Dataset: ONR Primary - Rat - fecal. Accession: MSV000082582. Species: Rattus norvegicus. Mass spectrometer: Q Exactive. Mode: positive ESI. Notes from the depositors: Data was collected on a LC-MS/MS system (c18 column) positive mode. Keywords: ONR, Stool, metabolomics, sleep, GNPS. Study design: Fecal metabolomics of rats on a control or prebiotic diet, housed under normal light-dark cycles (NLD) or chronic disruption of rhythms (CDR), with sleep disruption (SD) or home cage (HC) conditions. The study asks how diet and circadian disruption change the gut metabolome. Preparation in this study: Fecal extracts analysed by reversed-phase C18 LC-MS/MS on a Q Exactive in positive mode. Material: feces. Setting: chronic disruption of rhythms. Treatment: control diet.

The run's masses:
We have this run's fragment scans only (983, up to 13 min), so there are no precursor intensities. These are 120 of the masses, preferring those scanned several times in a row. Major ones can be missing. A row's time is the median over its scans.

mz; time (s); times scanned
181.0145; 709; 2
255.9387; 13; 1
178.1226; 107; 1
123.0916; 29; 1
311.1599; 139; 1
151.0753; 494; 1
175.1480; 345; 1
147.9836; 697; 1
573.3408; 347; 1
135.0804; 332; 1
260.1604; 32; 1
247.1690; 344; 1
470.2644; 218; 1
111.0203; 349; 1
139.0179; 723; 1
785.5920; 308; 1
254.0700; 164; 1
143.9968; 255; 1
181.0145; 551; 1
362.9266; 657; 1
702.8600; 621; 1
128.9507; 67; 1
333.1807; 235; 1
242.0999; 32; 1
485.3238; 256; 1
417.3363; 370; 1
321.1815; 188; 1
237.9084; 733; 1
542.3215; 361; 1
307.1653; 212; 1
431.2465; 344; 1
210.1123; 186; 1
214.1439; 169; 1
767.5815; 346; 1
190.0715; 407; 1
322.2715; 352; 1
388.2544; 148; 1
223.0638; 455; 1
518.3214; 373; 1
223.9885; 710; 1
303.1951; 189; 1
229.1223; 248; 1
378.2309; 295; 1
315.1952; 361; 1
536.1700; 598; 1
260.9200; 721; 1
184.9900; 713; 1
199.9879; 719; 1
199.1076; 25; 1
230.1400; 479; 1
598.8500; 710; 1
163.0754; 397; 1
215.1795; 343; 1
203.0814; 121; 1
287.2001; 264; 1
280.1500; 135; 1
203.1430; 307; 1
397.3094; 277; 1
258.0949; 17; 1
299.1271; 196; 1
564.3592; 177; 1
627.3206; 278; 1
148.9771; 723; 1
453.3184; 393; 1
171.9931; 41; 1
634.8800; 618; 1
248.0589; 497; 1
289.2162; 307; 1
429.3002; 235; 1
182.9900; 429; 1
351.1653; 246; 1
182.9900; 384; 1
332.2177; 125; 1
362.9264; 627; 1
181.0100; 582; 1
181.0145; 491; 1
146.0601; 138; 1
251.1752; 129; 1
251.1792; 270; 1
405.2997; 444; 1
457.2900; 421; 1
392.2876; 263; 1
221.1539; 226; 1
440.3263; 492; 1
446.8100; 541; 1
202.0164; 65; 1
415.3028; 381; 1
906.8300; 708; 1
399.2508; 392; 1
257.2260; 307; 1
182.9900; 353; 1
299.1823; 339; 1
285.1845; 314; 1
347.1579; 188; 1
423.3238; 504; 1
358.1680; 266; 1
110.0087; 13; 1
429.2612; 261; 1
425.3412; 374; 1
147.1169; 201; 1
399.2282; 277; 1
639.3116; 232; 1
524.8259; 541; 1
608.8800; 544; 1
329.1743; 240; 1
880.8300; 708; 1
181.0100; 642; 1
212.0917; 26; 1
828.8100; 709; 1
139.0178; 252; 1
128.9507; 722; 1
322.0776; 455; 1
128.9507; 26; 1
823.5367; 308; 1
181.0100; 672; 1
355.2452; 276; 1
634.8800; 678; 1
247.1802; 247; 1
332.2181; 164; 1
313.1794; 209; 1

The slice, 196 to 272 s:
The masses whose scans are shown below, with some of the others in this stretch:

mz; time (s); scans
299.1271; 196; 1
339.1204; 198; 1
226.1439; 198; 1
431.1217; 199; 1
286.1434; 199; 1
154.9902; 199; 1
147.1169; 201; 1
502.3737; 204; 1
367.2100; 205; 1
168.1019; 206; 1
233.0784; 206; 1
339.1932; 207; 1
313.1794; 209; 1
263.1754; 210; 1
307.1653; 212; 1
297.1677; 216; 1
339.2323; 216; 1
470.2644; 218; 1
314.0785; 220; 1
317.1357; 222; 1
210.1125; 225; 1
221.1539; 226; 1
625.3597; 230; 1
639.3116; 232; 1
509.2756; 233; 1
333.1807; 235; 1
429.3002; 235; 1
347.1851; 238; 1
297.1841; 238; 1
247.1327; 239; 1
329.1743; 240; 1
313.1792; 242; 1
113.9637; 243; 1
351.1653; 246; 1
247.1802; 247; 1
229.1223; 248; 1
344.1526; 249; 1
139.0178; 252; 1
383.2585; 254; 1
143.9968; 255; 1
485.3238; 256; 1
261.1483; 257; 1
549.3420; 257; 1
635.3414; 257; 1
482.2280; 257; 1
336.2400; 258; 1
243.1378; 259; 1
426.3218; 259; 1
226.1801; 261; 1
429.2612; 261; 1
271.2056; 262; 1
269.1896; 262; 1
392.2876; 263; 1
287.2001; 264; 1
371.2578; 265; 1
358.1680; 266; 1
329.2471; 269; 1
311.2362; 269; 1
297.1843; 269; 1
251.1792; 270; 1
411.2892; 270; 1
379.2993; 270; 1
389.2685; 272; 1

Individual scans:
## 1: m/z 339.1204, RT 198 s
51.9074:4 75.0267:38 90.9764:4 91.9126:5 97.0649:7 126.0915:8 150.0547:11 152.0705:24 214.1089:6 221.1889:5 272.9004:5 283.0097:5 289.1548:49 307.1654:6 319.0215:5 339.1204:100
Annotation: The ion is C18H20NaO5+. Another ion of the same compound would help confirm this.

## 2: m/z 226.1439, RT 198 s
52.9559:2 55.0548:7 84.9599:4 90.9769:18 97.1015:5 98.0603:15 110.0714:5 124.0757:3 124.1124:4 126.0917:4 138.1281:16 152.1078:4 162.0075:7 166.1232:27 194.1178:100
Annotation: C12H20NO3+; most likely C12H19NO3 as [M+H]+. No structure assigned.
Annotated peaks:
- 194.1178 C11H16NO2+
- 166.1232 C10H16NO+
- 152.1078 C9H14NO+
- 138.1281 C9H16N+
- 98.0603 C5H8NO+
- 97.1015 C7H13+
- 55.0548 C4H7+

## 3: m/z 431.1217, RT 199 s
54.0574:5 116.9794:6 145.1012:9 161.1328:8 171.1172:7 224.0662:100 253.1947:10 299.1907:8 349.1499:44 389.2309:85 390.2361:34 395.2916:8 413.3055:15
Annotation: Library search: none. No confident formula. Small ions: 171.1172 C13H15+, 161.1328 C12H17+, 145.1012 C11H13+.

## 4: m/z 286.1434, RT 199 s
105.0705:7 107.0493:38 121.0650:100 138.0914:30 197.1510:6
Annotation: Likely 3-(4-hydroxyphenyl)-N-[2-(4-hydroxyphenyl)ethyl]propanamide, O=C(CCc1ccc(O)cc1)NCCc1ccc(O)cc1 (C17H19NO3, [M+H]+). Likely class: Phenols.
Candidates for C17H19NO3 [M+H]+, with the chance of each:
- 0.72 3-(4-hydroxyphenyl)-N-[2-(4-hydroxyphenyl)ethyl]propanamide, O=C(CCc1ccc(O)cc1)NCCc1ccc(O)cc1
- 0.28 not listed
Annotated peaks:
- 138.0914 C8H12NO+ (*NCCc1ccc(O)cc1)
- 121.0650 C8H9O+ (*CCc1ccc(O)cc1)
- 107.0493 C7H7O+ hydroxybenzyl
- 105.0705 C8H9+

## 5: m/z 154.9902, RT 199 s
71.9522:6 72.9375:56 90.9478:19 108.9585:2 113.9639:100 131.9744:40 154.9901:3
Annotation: Reads as inorganic or metal-containing ion.

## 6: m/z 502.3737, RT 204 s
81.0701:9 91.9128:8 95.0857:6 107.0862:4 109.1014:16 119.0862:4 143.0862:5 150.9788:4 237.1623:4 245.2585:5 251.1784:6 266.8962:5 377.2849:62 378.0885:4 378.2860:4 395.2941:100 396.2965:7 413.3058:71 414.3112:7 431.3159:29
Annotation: C27H52NO7+; most likely C27H48O7 as [M+NH4]+. No structure assigned. Much of the strong signal is not assigned to this ion.

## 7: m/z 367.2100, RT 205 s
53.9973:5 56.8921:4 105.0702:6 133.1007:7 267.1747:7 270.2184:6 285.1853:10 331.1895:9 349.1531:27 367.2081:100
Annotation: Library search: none. No confident formula. Precursor loses 2 H2O to 331.1895. Small ions: 133.1007 C10H13+, 105.0702 C8H9+.

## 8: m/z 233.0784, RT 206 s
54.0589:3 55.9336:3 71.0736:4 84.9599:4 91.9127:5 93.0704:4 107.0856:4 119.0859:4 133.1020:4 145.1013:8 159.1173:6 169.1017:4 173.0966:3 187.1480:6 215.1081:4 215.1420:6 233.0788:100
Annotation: The ion is C11H14NaO4+. This scan alone may not settle the call.

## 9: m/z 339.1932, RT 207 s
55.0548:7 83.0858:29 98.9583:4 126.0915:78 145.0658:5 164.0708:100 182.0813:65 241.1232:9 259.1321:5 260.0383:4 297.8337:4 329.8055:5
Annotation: Best ion formula, uncertain: C20H28NaO3+. Another ion of the same compound would help confirm this. Much of the strong signal is not assigned to this ion.

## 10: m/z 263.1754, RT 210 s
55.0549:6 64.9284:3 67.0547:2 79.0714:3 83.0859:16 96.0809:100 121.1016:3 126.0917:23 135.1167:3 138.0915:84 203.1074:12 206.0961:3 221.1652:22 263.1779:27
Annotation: Best ion formula, uncertain: C15H23N2O2+.
Annotated peaks:
- 263.1779 precursor
- 221.1652 C13H21N2O+
- 203.1074 C13H15O2+
- 138.0915 C8H12NO+
- 126.0917 C7H12NO+
- 96.0809 C6H10N+
- 83.0859 C6H11+
- 55.0549 C4H7+

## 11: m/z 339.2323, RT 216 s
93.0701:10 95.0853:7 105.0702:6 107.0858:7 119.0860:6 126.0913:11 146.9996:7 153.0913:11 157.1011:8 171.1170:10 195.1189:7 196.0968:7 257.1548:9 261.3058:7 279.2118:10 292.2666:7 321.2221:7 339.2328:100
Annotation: The ion is C23H31O2+.
Candidates, with the chance of each:
- 0.15 Digitoxigenin, CC12CCC(O)CC1CCC1C2CCC2(C)C(C3=CC(=O)OC3)CCC12O as [M+H-2H2O]+
- 0.04 C=C1C=C2CCC3C(=CCC4(C)C3CCC43CCC(=O)O3)C2(C)CC1 as [M+H]+
- 0.04 C=C1C=C2CC(C)C3C(=CCC4C3CCC43CCC(=O)O3)C2(C)CC1 as [M+H]+
- 0.77 not listed
Annotated peaks:
- 339.2328 precursor
- 321.2221 C23H29O+
- 279.2118 C21H27+
- 257.1548 C17H21O2+
- 171.1170 C13H15+
- 157.1011 C12H13+
- 153.0913 C9H13O2+
- 119.0860 C9H11+
- 107.0858 C8H11+
- 105.0702 C8H9+
- 95.0853 C7H11+
- 93.0701 C7H9+

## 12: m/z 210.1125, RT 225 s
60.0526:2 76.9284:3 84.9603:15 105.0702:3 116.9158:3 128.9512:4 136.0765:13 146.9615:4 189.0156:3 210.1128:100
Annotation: C11H16NO3+; most likely C11H15NO3 as [M+H]+. No structure assigned.

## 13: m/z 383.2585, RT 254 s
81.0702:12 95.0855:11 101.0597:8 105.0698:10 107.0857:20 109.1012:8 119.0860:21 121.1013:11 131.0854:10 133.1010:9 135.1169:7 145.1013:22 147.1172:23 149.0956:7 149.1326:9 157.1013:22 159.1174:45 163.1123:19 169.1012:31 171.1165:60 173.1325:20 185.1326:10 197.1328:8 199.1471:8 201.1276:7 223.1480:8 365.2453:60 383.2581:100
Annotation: The ion is C25H35O3+.
Annotated peaks:
- 383.2581 precursor
- 223.1480 C17H19+
- 201.1276 C14H17O+
- 197.1328 C15H17+
- 185.1326 C14H17+
- 173.1325 C13H17+
- 171.1165 C13H15+
- 169.1012 C13H13+
- 163.1123 C11H15O+
- 159.1174 C12H15+
- 157.1013 C12H13+
- 149.1326 C11H17+
- 149.0956 C10H13O+
- 147.1172 C11H15+
- 145.1013 C11H13+
- 135.1169 C10H15+
- 133.1010 C10H13+
- 131.0854 C10H11+
- 121.1013 C9H13+
- 119.0860 C9H11+
- 109.1012 C8H13+
- 107.0857 C8H11+
- 105.0698 C8H9+
- 101.0597 C5H9O2+
- 95.0855 C7H11+
- 81.0702 C6H9+

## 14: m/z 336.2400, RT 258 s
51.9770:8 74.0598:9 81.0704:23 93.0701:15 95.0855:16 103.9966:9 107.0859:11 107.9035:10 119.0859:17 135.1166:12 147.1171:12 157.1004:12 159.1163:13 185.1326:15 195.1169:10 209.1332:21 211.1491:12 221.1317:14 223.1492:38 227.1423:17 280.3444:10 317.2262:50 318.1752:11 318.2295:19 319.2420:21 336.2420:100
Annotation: Best ion formula, uncertain: C24H31O+. The selected precursor is its M+1 isotope peak.

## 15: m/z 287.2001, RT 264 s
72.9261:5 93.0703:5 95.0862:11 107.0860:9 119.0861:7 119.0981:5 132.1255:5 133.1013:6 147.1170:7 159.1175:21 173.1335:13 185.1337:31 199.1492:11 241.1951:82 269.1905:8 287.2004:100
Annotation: The ion is C19H27O2+.
Annotated peaks:
- 287.2004 precursor
- 269.1905 C19H25O+
- 241.1951 C18H25+
- 199.1492 C15H19+
- 185.1337 C14H17+
- 173.1335 C13H17+
- 159.1175 C12H15+
- 147.1170 C11H15+
- 133.1013 C10H13+
- 119.0861 C9H11+
- 107.0860 C8H11+
- 95.0862 C7H11+
- 93.0703 C7H9+

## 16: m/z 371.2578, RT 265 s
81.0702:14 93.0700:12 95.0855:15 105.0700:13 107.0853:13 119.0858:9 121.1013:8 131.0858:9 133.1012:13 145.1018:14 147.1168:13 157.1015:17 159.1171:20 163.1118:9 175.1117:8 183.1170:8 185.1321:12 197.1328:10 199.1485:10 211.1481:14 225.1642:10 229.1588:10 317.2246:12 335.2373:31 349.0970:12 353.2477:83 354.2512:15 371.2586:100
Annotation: The ion is C24H35O3+. Likely class: Steroids and steroid derivatives.
Annotated peaks:
- 371.2586 precursor
- 353.2477 C24H33O2+
- 335.2373 C24H31O+
- 229.1588 C16H21O+
- 225.1642 C17H21+
- 211.1481 C16H19+
- 199.1485 C15H19+
- 197.1328 C15H17+
- 185.1321 C14H17+
- 183.1170 C14H15+
- 175.1117 C12H15O+
- 163.1118 C11H15O+
- 159.1171 C12H15+
- 157.1015 C12H13+
- 147.1168 C11H15+
- 145.1018 C11H13+
- 133.1012 C10H13+
- 131.0858 C10H11+
- 121.1013 C9H13+
- 119.0858 C9H11+
- 107.0853 C8H11+
- 105.0700 C8H9+
- 95.0855 C7H11+
- 93.0700 C7H9+
- 81.0702 C6H9+

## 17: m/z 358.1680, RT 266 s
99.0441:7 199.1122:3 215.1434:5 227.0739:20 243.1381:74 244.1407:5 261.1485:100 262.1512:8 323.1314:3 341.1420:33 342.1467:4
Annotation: The ion is C17H28NO5S+.
Annotated peaks:
- 341.1420 C17H25O5S+
- 261.1485 C16H21O3+
- 243.1381 C16H19O2+
- 227.0739 C11H15O3S+
- 215.1434 C15H19O+
- 99.0441 C5H7O2+

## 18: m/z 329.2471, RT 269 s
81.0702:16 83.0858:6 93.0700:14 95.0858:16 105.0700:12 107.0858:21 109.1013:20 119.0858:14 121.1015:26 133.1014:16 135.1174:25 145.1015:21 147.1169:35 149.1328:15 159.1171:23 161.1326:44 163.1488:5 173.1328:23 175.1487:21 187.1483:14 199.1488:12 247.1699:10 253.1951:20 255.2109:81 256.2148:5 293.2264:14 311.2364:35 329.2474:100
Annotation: The ion is C22H33O2+. Likely class: Steroids and steroid derivatives. May be an in-source fragment.
Annotated peaks:
- 329.2474 precursor
- 311.2364 C22H31O+
- 293.2264 C22H29+
- 255.2109 C19H27+
- 253.1951 C19H25+
- 247.1699 C16H23O2+
- 199.1488 C15H19+
- 187.1483 C14H19+
- 175.1487 C13H19+
- 173.1328 C13H17+
- 163.1488 C12H19+
- 161.1326 C12H17+
- 159.1171 C12H15+
- 149.1328 C11H17+
- 147.1169 C11H15+
- 145.1015 C11H13+
- 135.1174 C10H15+
- 133.1014 C10H13+
- 121.1015 C9H13+
- 119.0858 C9H11+
- 109.1013 C8H13+
- 107.0858 C8H11+
- 105.0700 C8H9+
- 95.0858 C7H11+
- 93.0700 C7H9+
- 83.0858 C6H11+
- 81.0702 C6H9+

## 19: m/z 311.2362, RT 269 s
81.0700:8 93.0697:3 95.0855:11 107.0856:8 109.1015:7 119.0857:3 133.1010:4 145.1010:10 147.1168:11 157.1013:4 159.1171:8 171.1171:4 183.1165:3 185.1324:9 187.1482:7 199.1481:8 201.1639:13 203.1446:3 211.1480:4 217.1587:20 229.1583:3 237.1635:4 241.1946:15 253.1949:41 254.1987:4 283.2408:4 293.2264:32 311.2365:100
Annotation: The ion is C22H31O+.
Annotated peaks:
- 311.2365 precursor
- 293.2264 C22H29+
- 253.1949 C19H25+
- 241.1946 C18H25+
- 237.1635 C18H21+
- 229.1583 C16H21O+
- 217.1587 C15H21O+
- 211.1480 C16H19+
- 201.1639 C15H21+
- 199.1481 C15H19+
- 187.1482 C14H19+
- 185.1324 C14H17+
- 183.1165 C14H15+
- 171.1171 C13H15+
- 159.1171 C12H15+
- 157.1013 C12H13+
- 147.1168 C11H15+
- 145.1010 C11H13+
- 133.1010 C10H13+
- 119.0857 C9H11+
- 109.1015 C8H13+
- 107.0856 C8H11+
- 95.0855 C7H11+
- 93.0697 C7H9+
- 81.0700 C6H9+

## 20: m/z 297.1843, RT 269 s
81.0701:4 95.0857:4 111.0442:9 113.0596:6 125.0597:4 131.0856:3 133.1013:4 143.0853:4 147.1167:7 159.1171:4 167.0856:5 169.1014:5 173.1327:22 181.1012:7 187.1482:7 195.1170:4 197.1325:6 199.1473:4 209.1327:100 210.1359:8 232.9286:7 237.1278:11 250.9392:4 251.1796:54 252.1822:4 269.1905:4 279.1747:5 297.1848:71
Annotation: C20H25O2+; most likely C20H24O2 as [M+H]+. No structure assigned.
Candidates for C20H24O2 [M+H]+, with the chance of each:
- 0.44 CC(C)c1ccc2c(c1)CCC1C3=C(CCC21C)C(=O)OC3
- 0.56 not listed
Annotated peaks:
- 297.1848 precursor
- 279.1747 C20H23O+
- 251.1796 C19H23+
- 237.1278 C17H17O+
- 209.1327 C16H17+
- 197.1325 C15H17+
- 187.1482 C14H19+
- 181.1012 C14H13+
- 173.1327 C13H17+
- 169.1014 C13H13+
- 167.0856 C13H11+
- 159.1171 C12H15+
- 147.1167 C11H15+
- 143.0853 C11H11+
- 113.0596 C6H9O2+
- 111.0442 C6H7O2+

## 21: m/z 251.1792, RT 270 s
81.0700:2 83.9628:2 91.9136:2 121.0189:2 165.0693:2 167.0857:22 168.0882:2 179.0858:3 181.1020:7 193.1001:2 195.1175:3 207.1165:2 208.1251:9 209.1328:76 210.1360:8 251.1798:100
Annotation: The ion is C19H23+.
Annotated peaks:
- 251.1798 precursor
- 209.1328 C16H17+
- 208.1251 C16H16+•
- 195.1175 C15H15+
- 181.1020 C14H13+
- 167.0857 C13H11+

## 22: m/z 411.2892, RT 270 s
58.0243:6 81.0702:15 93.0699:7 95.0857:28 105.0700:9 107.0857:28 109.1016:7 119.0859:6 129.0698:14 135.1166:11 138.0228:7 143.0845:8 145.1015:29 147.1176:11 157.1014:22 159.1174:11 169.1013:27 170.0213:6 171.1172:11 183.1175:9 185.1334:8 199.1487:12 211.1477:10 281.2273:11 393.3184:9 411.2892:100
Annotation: The ion is C27H39O3+. Likely class: Steroids and steroid derivatives.
Candidates, with the chance of each:
- 0.07 C=C1C(=CC=C2CCCC3(C)C2CCC3C(C)C=CC(=O)C2CC2)CC(O)CC1O as [M+H]+
- 0.06 CC(CC(=O)OCC=CCO)C1CCC2C3C(O)CC4CC(=O)CCC4(C)C3CCC12C as [M+H-2H2O]+
- 0.87 not listed
Annotated peaks:
- 411.2892 precursor
- 281.2273 C21H29+
- 211.1477 C16H19+
- 199.1487 C15H19+
- 185.1334 C14H17+
- 183.1175 C14H15+
- 171.1172 C13H15+
- 169.1013 C13H13+
- 159.1174 C12H15+
- 157.1014 C12H13+
- 147.1176 C11H15+
- 145.1015 C11H13+
- 135.1166 C10H15+
- 129.0698 C10H9+
- 119.0859 C9H11+
- 109.1016 C8H13+
- 107.0857 C8H11+
- 105.0700 C8H9+
- 95.0857 C7H11+
- 93.0699 C7H9+
- 81.0702 C6H9+

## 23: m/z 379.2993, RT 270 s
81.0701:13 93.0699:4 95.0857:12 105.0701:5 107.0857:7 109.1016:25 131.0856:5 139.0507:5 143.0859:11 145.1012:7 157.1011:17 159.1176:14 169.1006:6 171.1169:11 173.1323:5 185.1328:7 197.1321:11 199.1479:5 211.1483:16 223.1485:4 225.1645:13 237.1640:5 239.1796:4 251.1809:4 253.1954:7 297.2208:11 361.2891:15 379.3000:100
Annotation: The ion is C27H39O+. Likely class: Steroids and steroid derivatives.
Annotated peaks:
- 379.3000 precursor
- 361.2891 C27H37+
- 297.2208 C21H29O+
- 253.1954 C19H25+
- 239.1796 C18H23+
- 237.1640 C18H21+
- 225.1645 C17H21+
- 223.1485 C17H19+
- 211.1483 C16H19+
- 199.1479 C15H19+
- 197.1321 C15H17+
- 185.1328 C14H17+
- 173.1323 C13H17+
- 171.1169 C13H15+
- 169.1006 C13H13+
- 159.1176 C12H15+
- 157.1011 C12H13+
- 145.1012 C11H13+
- 143.0859 C11H11+
- 131.0856 C10H11+
- 109.1016 C8H13+
- 107.0857 C8H11+
- 105.0701 C8H9+
- 95.0857 C7H11+
- 93.0699 C7H9+
- 81.0701 C6H9+

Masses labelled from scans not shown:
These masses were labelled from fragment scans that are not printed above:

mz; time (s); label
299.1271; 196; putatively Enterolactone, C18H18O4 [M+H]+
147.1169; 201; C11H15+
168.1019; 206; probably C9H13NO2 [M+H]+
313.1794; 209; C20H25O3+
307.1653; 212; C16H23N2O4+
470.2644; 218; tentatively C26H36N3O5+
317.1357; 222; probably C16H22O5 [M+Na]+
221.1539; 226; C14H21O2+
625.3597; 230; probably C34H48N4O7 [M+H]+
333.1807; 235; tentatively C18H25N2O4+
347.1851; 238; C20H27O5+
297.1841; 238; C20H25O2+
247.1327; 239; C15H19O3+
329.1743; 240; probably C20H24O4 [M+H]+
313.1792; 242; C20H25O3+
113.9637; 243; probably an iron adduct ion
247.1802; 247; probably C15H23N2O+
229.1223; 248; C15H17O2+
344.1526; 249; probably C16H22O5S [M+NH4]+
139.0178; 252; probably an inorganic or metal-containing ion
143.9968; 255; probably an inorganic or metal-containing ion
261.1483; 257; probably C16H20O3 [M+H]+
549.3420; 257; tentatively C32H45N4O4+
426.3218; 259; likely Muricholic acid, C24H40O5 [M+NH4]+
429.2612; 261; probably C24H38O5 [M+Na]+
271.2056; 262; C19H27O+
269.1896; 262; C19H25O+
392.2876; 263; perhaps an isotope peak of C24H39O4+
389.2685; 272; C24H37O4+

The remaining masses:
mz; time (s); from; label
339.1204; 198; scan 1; probably C18H20NaO5+
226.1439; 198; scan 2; probably C12H19NO3 [M+H]+
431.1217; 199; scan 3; unlabelled
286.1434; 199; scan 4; likely 3-(4-hydroxyphenyl)-N-[2-(4-hydroxyphenyl)ethyl]propanamide, C17H19NO3 [M+H]+
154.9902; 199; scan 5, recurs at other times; probably an inorganic or metal-containing ion (perhaps background, or a peak's tail)
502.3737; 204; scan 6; probably C27H48O7 [M+NH4]+ (the spectrum may be mixed)
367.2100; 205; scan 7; unlabelled
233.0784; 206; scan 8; probably C11H14NaO4+
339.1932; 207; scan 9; tentatively C20H28NaO3+ (the spectrum may be mixed)
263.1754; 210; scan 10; tentatively C15H23N2O2+
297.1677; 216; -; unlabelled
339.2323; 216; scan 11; C23H31O2+
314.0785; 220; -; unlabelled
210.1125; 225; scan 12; probably C11H15NO3 [M+H]+
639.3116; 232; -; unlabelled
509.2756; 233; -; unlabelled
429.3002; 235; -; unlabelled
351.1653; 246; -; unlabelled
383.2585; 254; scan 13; C25H35O3+
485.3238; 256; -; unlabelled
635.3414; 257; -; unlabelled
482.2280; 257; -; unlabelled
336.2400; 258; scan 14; perhaps an isotope peak of C24H31O+
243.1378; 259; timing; probably [M+H-H2O]+ of the molecule that gives 261.1483 (C16H20O3)
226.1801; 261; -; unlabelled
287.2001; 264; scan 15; C19H27O2+
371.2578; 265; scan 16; C24H35O3+
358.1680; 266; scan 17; C17H28NO5S+
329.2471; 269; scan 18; C22H33O2+
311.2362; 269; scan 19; C22H31O+
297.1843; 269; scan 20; probably C20H24O2 [M+H]+
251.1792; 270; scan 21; C19H23+
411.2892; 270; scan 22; C27H39O3+
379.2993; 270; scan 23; C27H39O+

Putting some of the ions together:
- At 257 s, 2 masses probably come from one molecule, C16H20O3: 261.1483 [M+H]+ and 243.1378 [M+H-H2O]+.